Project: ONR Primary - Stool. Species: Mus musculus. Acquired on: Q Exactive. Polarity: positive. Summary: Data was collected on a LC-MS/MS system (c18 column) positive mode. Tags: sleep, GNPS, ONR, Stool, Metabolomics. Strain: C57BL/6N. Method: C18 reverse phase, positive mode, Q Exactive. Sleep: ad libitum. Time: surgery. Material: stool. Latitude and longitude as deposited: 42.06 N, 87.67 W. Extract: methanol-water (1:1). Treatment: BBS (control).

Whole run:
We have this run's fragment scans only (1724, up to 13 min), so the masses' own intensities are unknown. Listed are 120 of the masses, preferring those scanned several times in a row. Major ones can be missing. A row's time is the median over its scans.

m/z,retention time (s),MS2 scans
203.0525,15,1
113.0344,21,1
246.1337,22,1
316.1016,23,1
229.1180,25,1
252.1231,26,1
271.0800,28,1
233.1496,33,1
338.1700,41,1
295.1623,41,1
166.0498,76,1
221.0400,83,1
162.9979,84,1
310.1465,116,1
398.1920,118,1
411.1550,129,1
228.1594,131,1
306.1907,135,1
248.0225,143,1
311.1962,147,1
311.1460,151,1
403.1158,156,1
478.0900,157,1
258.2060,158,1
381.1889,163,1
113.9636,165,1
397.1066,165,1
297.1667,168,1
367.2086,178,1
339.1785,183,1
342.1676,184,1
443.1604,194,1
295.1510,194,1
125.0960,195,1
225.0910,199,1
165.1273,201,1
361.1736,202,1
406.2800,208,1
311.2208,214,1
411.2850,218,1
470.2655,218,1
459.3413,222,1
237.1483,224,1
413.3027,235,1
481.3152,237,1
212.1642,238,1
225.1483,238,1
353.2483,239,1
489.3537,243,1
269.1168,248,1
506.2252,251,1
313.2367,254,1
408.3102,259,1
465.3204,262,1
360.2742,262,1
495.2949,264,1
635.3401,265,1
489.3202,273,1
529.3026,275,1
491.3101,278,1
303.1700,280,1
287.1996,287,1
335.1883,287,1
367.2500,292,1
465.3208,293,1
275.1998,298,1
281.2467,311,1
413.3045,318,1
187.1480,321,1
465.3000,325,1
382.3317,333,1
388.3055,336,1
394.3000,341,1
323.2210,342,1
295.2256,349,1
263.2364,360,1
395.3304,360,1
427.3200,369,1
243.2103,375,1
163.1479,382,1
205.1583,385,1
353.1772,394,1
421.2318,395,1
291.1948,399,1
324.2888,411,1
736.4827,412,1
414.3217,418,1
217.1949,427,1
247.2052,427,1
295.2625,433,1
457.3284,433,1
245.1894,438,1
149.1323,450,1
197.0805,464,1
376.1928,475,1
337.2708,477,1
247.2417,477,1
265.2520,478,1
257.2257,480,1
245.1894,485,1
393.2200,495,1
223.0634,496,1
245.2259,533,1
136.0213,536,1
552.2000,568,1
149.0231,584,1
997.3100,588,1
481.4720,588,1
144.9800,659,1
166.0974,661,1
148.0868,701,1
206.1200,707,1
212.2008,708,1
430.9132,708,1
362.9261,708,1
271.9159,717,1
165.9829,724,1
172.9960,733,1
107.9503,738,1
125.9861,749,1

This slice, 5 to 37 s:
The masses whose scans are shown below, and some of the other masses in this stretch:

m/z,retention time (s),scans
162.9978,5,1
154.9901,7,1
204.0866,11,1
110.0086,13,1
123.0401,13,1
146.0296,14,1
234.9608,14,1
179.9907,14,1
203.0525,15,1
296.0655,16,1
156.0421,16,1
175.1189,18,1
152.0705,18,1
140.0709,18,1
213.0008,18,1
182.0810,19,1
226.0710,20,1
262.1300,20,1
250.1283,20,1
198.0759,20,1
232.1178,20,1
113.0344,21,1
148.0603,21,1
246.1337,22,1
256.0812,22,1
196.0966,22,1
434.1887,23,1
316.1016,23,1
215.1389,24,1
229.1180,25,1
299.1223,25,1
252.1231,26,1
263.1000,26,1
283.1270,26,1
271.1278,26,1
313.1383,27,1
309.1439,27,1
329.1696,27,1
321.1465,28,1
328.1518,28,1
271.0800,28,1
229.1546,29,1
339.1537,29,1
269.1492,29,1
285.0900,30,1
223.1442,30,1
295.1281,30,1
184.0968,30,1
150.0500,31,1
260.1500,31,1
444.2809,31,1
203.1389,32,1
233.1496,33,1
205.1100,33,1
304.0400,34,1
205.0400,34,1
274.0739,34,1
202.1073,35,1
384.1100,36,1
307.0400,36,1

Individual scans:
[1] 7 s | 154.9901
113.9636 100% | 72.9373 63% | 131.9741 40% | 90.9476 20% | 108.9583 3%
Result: Reads as inorganic or metal-containing ion. Estimated probability 0.80.

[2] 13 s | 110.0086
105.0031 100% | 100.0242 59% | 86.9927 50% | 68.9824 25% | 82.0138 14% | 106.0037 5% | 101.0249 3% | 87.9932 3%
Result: Reads as magnesium adduct ion (MgC3H4NO2+). Estimated probability 0.96.

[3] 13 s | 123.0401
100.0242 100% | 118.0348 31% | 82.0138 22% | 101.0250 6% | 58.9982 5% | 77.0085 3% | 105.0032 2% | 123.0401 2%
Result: Reads as magnesium adduct ion (MgC4H7N2O+). Estimated probability 0.89.

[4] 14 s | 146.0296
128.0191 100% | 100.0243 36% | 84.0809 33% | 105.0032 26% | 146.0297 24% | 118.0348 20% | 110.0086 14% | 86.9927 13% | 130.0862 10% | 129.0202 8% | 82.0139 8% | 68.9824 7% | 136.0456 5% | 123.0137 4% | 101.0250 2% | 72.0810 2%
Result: Reads as magnesium adduct ion (MgC3H8NO4+). Estimated probability 0.81.

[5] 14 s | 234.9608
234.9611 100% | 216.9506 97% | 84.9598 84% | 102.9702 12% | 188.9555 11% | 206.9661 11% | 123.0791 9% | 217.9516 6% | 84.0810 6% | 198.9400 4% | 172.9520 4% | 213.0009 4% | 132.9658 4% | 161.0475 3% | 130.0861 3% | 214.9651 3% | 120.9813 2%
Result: Reads as inorganic or metal-containing ion. Estimated probability 0.80.

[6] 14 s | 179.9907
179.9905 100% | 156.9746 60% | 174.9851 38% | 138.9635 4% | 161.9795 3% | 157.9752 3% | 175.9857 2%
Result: Reads as inorganic or metal-containing ion. Estimated probability 0.80.

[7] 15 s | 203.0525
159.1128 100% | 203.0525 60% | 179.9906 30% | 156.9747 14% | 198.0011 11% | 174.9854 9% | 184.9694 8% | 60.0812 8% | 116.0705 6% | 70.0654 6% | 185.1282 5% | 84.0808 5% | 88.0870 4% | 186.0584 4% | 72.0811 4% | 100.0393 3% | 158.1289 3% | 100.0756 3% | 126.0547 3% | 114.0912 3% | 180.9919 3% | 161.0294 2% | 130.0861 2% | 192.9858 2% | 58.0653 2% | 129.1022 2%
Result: Ion formula probably C6H12NaO6+. A better scan would help confirm this. Some main peaks are unassigned, so the spectrum may be mixed.

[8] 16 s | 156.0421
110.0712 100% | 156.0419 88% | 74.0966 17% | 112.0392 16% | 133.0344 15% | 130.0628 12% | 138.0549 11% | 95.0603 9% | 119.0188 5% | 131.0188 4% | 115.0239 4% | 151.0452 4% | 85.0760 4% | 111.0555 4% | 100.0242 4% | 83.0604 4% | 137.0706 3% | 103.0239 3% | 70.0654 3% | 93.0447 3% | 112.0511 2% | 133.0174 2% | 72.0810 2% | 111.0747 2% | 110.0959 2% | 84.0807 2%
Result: Reads as inorganic or metal-containing ion. A better scan would help confirm this. Estimated probability 0.78.

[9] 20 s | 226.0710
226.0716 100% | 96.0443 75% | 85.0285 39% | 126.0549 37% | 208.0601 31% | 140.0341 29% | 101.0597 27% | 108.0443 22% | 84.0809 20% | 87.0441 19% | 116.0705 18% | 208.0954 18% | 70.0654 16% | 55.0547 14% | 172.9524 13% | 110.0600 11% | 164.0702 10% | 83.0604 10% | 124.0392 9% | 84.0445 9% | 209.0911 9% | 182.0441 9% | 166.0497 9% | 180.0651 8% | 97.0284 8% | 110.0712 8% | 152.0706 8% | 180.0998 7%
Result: Peaks explained: 126.0549 C6H8NO2+, 96.0443 C5H6NO+, 85.0285 C4H5O2+. Composition C10H12NO5+; not identified further. Estimated probability 0.98.

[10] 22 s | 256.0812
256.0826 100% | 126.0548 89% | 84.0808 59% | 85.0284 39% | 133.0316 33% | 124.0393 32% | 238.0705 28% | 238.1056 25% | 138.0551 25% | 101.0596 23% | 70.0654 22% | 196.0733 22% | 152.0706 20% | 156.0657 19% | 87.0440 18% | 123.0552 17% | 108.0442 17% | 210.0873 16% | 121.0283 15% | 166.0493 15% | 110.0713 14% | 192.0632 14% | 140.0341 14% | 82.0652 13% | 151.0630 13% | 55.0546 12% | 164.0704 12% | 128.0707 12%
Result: Composition C11H14NO6+; not identified further. Estimated probability 1.00.
Candidates for C11H13NO6 [M+H]+, with the chance of each: ribosylnicotinic acid, O=C([O-])c1ccc[n+](C2OC(CO)C(O)C2O)c1, p=27% | 2-(3-hydroxy-2-methyl-4-oxo-1-pyridinyl)pentanedioic acid, Cc1c(O)c(=O)ccn1C(CCC(=O)O)C(=O)O, p=7% | Diroximel, COC(=O)C=CC(=O)OCCN1C(=O)CCC1=O, p=6% | none of these, p=60%

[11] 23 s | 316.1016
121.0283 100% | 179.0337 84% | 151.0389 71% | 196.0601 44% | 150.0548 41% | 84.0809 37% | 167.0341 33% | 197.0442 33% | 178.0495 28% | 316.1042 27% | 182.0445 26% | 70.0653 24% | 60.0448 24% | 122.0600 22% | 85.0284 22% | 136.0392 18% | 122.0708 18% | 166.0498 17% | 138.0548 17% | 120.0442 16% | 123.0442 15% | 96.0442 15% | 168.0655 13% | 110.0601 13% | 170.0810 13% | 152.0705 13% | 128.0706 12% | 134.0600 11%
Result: Peaks explained: 179.0337 C9H7O4+, 121.0283 C7H5O2+. Ion formula probably C13H18NO8+. Estimated probability 0.76.
Candidates for C13H19NO9 [M+H-H2O]+, with the chance of each: 5-N-Acetyl-9-O-acetyl-2-deoxy-2,3-didehydro-neuraminic acid, CC(=O)NC1C(O)C=C(C(=O)O)OC1C(O)C(O)COC(C)=O, p=12% | none of these, p=88%

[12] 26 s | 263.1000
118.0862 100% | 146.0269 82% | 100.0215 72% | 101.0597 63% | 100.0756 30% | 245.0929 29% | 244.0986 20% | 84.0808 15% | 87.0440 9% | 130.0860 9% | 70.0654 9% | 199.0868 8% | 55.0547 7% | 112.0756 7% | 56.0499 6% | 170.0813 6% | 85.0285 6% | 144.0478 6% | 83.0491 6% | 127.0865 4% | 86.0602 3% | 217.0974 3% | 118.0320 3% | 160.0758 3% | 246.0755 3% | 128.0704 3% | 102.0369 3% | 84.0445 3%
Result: Small ions: 118.0862 C5H12NO2+, 101.0597 C5H9O2+, 100.0756 C5H10NO+, 87.0440 C4H7O2+, 84.0808 C5H10N+. Often a marker: 84.0808 (lysine or pipecolate immonium); isomers are possible.

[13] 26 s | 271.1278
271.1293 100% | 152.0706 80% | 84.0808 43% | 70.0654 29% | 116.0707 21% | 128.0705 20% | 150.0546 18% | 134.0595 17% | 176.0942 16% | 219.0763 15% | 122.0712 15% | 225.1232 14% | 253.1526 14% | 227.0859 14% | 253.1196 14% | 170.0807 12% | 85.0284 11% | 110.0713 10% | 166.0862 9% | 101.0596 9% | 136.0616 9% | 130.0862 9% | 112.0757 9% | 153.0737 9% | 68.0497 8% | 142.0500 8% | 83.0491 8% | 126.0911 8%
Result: Fragments: 152.0706 C8H10NO2+, 150.0546 C8H8NO2+, 128.0705 C6H10NO2+, 116.0707 C5H10NO2+, 84.0808 C5H10N+, 70.0654 C4H8N+. Formula only (level 4): C12H18N2O5, [M+H]+.

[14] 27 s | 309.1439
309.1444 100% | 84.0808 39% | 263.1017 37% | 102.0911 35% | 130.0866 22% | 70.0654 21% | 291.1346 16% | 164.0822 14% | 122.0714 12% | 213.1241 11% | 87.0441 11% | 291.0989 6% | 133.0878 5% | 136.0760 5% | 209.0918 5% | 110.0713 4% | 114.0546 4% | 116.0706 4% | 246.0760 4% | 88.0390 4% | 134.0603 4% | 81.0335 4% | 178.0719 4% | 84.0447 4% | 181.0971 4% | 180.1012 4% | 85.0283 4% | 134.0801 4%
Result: Ion formula probably C15H21N2O5+. This ion alone may not settle the call. Estimated probability 0.75.

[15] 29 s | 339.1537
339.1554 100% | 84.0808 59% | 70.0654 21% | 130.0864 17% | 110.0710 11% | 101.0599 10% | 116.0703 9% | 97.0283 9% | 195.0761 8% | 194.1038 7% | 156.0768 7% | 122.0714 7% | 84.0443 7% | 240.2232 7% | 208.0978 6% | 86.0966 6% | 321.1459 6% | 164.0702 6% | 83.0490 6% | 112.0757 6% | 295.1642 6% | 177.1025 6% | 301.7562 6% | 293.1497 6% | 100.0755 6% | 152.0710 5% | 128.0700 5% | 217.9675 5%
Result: Ion formula probably C16H23N2O6+. A better scan would help confirm this. Estimated probability 0.72.

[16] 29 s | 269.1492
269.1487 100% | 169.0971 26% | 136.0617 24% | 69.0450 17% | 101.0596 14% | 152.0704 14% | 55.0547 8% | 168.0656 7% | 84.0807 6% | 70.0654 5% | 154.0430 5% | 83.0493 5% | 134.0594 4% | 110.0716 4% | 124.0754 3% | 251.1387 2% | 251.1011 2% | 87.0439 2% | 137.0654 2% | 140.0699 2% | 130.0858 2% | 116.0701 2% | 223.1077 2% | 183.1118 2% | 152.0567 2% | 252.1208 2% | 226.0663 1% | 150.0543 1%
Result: Tentatively Cc1ncc(CO)c(CNC(C(=O)O)C(C)C)c1O (C13H20N2O4, [M+H]+). A better scan would help confirm this. Estimated probability 0.51.
Candidates for C13H20N2O4 [M+H]+, with the chance of each: Cc1ncc(CO)c(CNC(C(=O)O)C(C)C)c1O, p=51% | none of these, p=49%

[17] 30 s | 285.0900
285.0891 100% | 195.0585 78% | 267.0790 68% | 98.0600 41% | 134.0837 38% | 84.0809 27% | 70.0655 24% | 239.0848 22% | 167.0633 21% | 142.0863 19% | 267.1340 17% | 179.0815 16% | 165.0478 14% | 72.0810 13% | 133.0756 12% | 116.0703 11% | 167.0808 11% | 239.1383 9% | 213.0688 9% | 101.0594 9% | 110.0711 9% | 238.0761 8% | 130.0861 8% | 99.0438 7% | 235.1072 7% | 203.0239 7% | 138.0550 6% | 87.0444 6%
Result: Tentative formulas, best first: C12H17N2O4S+, score 0.89. The first would be C12H16N2O4S as [M+H]+. Mass differences fit H2O to 267.0790, CH2O2 to 239.0848. Small ions: 142.0863 C7H12NO2+, 98.0600 C5H8NO+, 84.0809 C5H10N+, 72.0810 C4H10N+, 70.0655 C4H8N+. Often a marker: 84.0809 (lysine or pipecolate immonium), 70.0655 (proline immonium); isomers are possible.

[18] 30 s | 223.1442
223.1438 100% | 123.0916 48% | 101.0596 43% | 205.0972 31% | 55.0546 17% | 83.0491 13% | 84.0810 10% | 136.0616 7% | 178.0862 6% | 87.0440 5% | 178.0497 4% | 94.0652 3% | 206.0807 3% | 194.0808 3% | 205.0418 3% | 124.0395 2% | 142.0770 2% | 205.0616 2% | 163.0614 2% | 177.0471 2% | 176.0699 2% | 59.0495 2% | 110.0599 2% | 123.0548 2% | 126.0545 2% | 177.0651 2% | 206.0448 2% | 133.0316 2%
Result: Ion formula probably C12H19N2O2+. Estimated probability 0.64.

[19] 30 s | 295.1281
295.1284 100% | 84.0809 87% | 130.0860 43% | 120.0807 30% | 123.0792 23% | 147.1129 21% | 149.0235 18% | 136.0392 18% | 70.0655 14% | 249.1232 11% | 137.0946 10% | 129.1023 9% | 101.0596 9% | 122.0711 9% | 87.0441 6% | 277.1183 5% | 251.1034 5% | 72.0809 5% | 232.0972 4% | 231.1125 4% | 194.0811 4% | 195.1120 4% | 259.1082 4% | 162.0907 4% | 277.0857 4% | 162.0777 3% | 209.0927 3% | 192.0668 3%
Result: Peaks explained: 130.0860 C6H12NO2+, 84.0809 C5H10N+. Ion formula probably C14H19N2O5+. Estimated probability 0.80.

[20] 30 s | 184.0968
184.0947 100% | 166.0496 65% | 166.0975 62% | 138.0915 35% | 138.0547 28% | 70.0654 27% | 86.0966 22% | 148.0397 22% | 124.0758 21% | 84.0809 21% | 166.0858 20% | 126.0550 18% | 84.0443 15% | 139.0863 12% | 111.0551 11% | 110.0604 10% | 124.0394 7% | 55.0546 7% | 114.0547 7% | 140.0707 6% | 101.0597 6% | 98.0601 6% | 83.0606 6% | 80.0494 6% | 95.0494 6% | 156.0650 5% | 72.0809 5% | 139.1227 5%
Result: Mass differences fit H2O to 166.0858, CH2O2 to 138.0915, C2H6O to 138.0547, C2H4O2 to 124.0758. Small ions: 138.0915 C8H12NO+, 138.0547 C7H8NO2+, 124.0758 C7H10NO+, 86.0966 C5H12N+, 70.0654 C4H8N+. Often a marker: 86.0966 (leucine or isoleucine immonium), 70.0654 (proline immonium); isomers are possible.

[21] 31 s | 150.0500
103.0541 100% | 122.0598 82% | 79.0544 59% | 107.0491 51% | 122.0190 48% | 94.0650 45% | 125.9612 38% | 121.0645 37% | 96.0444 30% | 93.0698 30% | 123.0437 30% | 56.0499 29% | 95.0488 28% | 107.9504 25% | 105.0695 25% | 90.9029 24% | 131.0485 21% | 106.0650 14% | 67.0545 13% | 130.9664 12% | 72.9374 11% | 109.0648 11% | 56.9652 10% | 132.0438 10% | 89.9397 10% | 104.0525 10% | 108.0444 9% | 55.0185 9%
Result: Mass differences fit C2H4 to 122.0190. Small ions: 105.0695 C8H9+, 103.0541 C8H7+, 79.0544 C6H7+.

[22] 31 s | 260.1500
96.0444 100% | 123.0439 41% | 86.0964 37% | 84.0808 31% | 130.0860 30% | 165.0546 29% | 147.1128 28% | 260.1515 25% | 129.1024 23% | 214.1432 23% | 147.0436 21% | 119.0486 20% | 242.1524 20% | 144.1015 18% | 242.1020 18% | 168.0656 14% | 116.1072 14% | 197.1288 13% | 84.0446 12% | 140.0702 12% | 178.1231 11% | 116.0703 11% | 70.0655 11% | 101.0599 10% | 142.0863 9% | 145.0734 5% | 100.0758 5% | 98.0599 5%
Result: Ion formula probably C12H22NO5+. A better scan would help confirm this. Estimated probability 0.56.

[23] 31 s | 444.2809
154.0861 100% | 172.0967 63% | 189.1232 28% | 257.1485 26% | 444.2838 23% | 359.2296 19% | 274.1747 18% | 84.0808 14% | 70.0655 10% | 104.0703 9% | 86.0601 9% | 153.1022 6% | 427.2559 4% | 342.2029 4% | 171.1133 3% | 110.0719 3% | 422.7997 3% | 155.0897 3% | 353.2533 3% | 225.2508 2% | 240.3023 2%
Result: Tentative formulas, best first: C20H38N5O6+, score 0.49. Small ions: 172.0967 C8H14NO3+, 154.0861 C8H12NO2+, 104.0703 C4H10NO2+, 84.0808 C5H10N+, 70.0655 C4H8N+.

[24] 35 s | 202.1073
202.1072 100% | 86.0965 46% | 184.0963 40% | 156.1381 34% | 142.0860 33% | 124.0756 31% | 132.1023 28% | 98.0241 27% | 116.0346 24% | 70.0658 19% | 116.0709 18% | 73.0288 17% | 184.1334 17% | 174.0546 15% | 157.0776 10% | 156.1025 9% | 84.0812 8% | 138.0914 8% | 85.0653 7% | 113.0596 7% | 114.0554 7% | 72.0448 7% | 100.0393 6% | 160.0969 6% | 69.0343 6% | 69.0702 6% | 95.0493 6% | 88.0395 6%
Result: Fragments: 184.0963 C9H14NO3+, 86.0965 C5H12N+. [M+H-H2O]+ of C9H17NO5, probably pantothenic acid, CC(C)(CO)C(O)C(=O)NCCC(=O)O. Estimated probability 0.81. Likely class: Organooxygen compounds.
Candidates for C9H17NO5 [M+H-H2O]+, with the chance of each: pantothenic acid, CC(C)(CO)C(O)C(=O)NCCC(=O)O, p=81% | none of these, p=19%

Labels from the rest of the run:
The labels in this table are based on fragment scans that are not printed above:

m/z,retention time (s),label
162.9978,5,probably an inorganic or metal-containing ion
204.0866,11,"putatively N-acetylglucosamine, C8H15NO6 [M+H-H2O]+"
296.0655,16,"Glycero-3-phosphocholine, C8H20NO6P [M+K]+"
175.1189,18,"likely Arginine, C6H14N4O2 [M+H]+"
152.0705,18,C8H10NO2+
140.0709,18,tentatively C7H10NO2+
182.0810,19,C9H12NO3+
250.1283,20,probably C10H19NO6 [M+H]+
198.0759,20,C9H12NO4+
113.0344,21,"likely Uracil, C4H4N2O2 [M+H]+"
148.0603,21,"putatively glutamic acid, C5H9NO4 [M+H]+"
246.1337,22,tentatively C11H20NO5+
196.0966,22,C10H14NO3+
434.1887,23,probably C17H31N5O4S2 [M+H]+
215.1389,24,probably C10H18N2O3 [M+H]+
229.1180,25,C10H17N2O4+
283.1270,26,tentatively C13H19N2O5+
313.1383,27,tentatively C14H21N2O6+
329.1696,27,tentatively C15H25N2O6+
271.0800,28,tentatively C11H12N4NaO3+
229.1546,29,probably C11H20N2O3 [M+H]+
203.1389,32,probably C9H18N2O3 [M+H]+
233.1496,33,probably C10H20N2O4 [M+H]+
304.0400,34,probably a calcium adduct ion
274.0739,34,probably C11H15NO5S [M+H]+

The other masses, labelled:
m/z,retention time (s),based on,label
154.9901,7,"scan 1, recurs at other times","probably an inorganic or metal-containing ion (perhaps background, or a peak's tail)"
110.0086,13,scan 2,probably a magnesium adduct ion
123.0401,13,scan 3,probably a magnesium adduct ion
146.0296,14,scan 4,probably a magnesium adduct ion
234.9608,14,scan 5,probably an inorganic or metal-containing ion
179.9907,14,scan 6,probably an inorganic or metal-containing ion
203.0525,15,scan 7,tentatively C6H12NaO6+ (the spectrum may be mixed)
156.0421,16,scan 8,probably an inorganic or metal-containing ion
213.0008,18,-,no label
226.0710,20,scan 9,C10H12NO5+
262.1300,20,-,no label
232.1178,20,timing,probably [M+H-H2O]+ of the molecule that gives 250.1283 (C10H19NO6)
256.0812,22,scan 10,C11H14NO6+
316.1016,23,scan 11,tentatively C13H18NO8+
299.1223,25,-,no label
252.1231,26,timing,probably [M+H-NH3]+ of the molecule that gives 269.1492 (tentatively Cc1ncc(CO)c(CNC(C(=O)O)C(C)C)c1O)
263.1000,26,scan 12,no label
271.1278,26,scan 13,probably C12H18N2O5 [M+H]+
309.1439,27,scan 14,tentatively C15H21N2O5+
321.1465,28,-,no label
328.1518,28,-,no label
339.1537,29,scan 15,tentatively C16H23N2O6+
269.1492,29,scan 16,"tentatively Cc1ncc(CO)c(CNC(C(=O)O)C(C)C)c1O, C13H20N2O4 [M+H]+"
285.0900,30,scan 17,no label
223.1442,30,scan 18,tentatively C12H19N2O2+
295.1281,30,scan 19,tentatively C14H19N2O5+
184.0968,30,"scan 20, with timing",probably [M+H-2H2O]+ of the molecule that gives 202.1073 (likely pantothenic acid)
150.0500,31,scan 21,no label
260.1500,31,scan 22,tentatively C12H22NO5+
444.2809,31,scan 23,no label
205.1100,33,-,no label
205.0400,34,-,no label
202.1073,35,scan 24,"likely pantothenic acid, C9H17NO5 [M+H-H2O]+"
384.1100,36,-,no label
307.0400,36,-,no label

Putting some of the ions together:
- At 20 s, 2 masses probably come from one molecule, C10H19NO6: 250.1283 [M+H]+ and 232.1178 [M+H-H2O]+.
- At 29 s, 2 masses probably come from one molecule, tentatively Cc1ncc(CO)c(CNC(C(=O)O)C(C)C)c1O (C13H20N2O4): 269.1492 [M+H]+ and 252.1231 [M+H-NH3]+.
- At 35 s, 2 masses probably come from one molecule, likely pantothenic acid (C9H17NO5): 202.1073 [M+H-H2O]+ and 184.0968 [M+H-2H2O]+.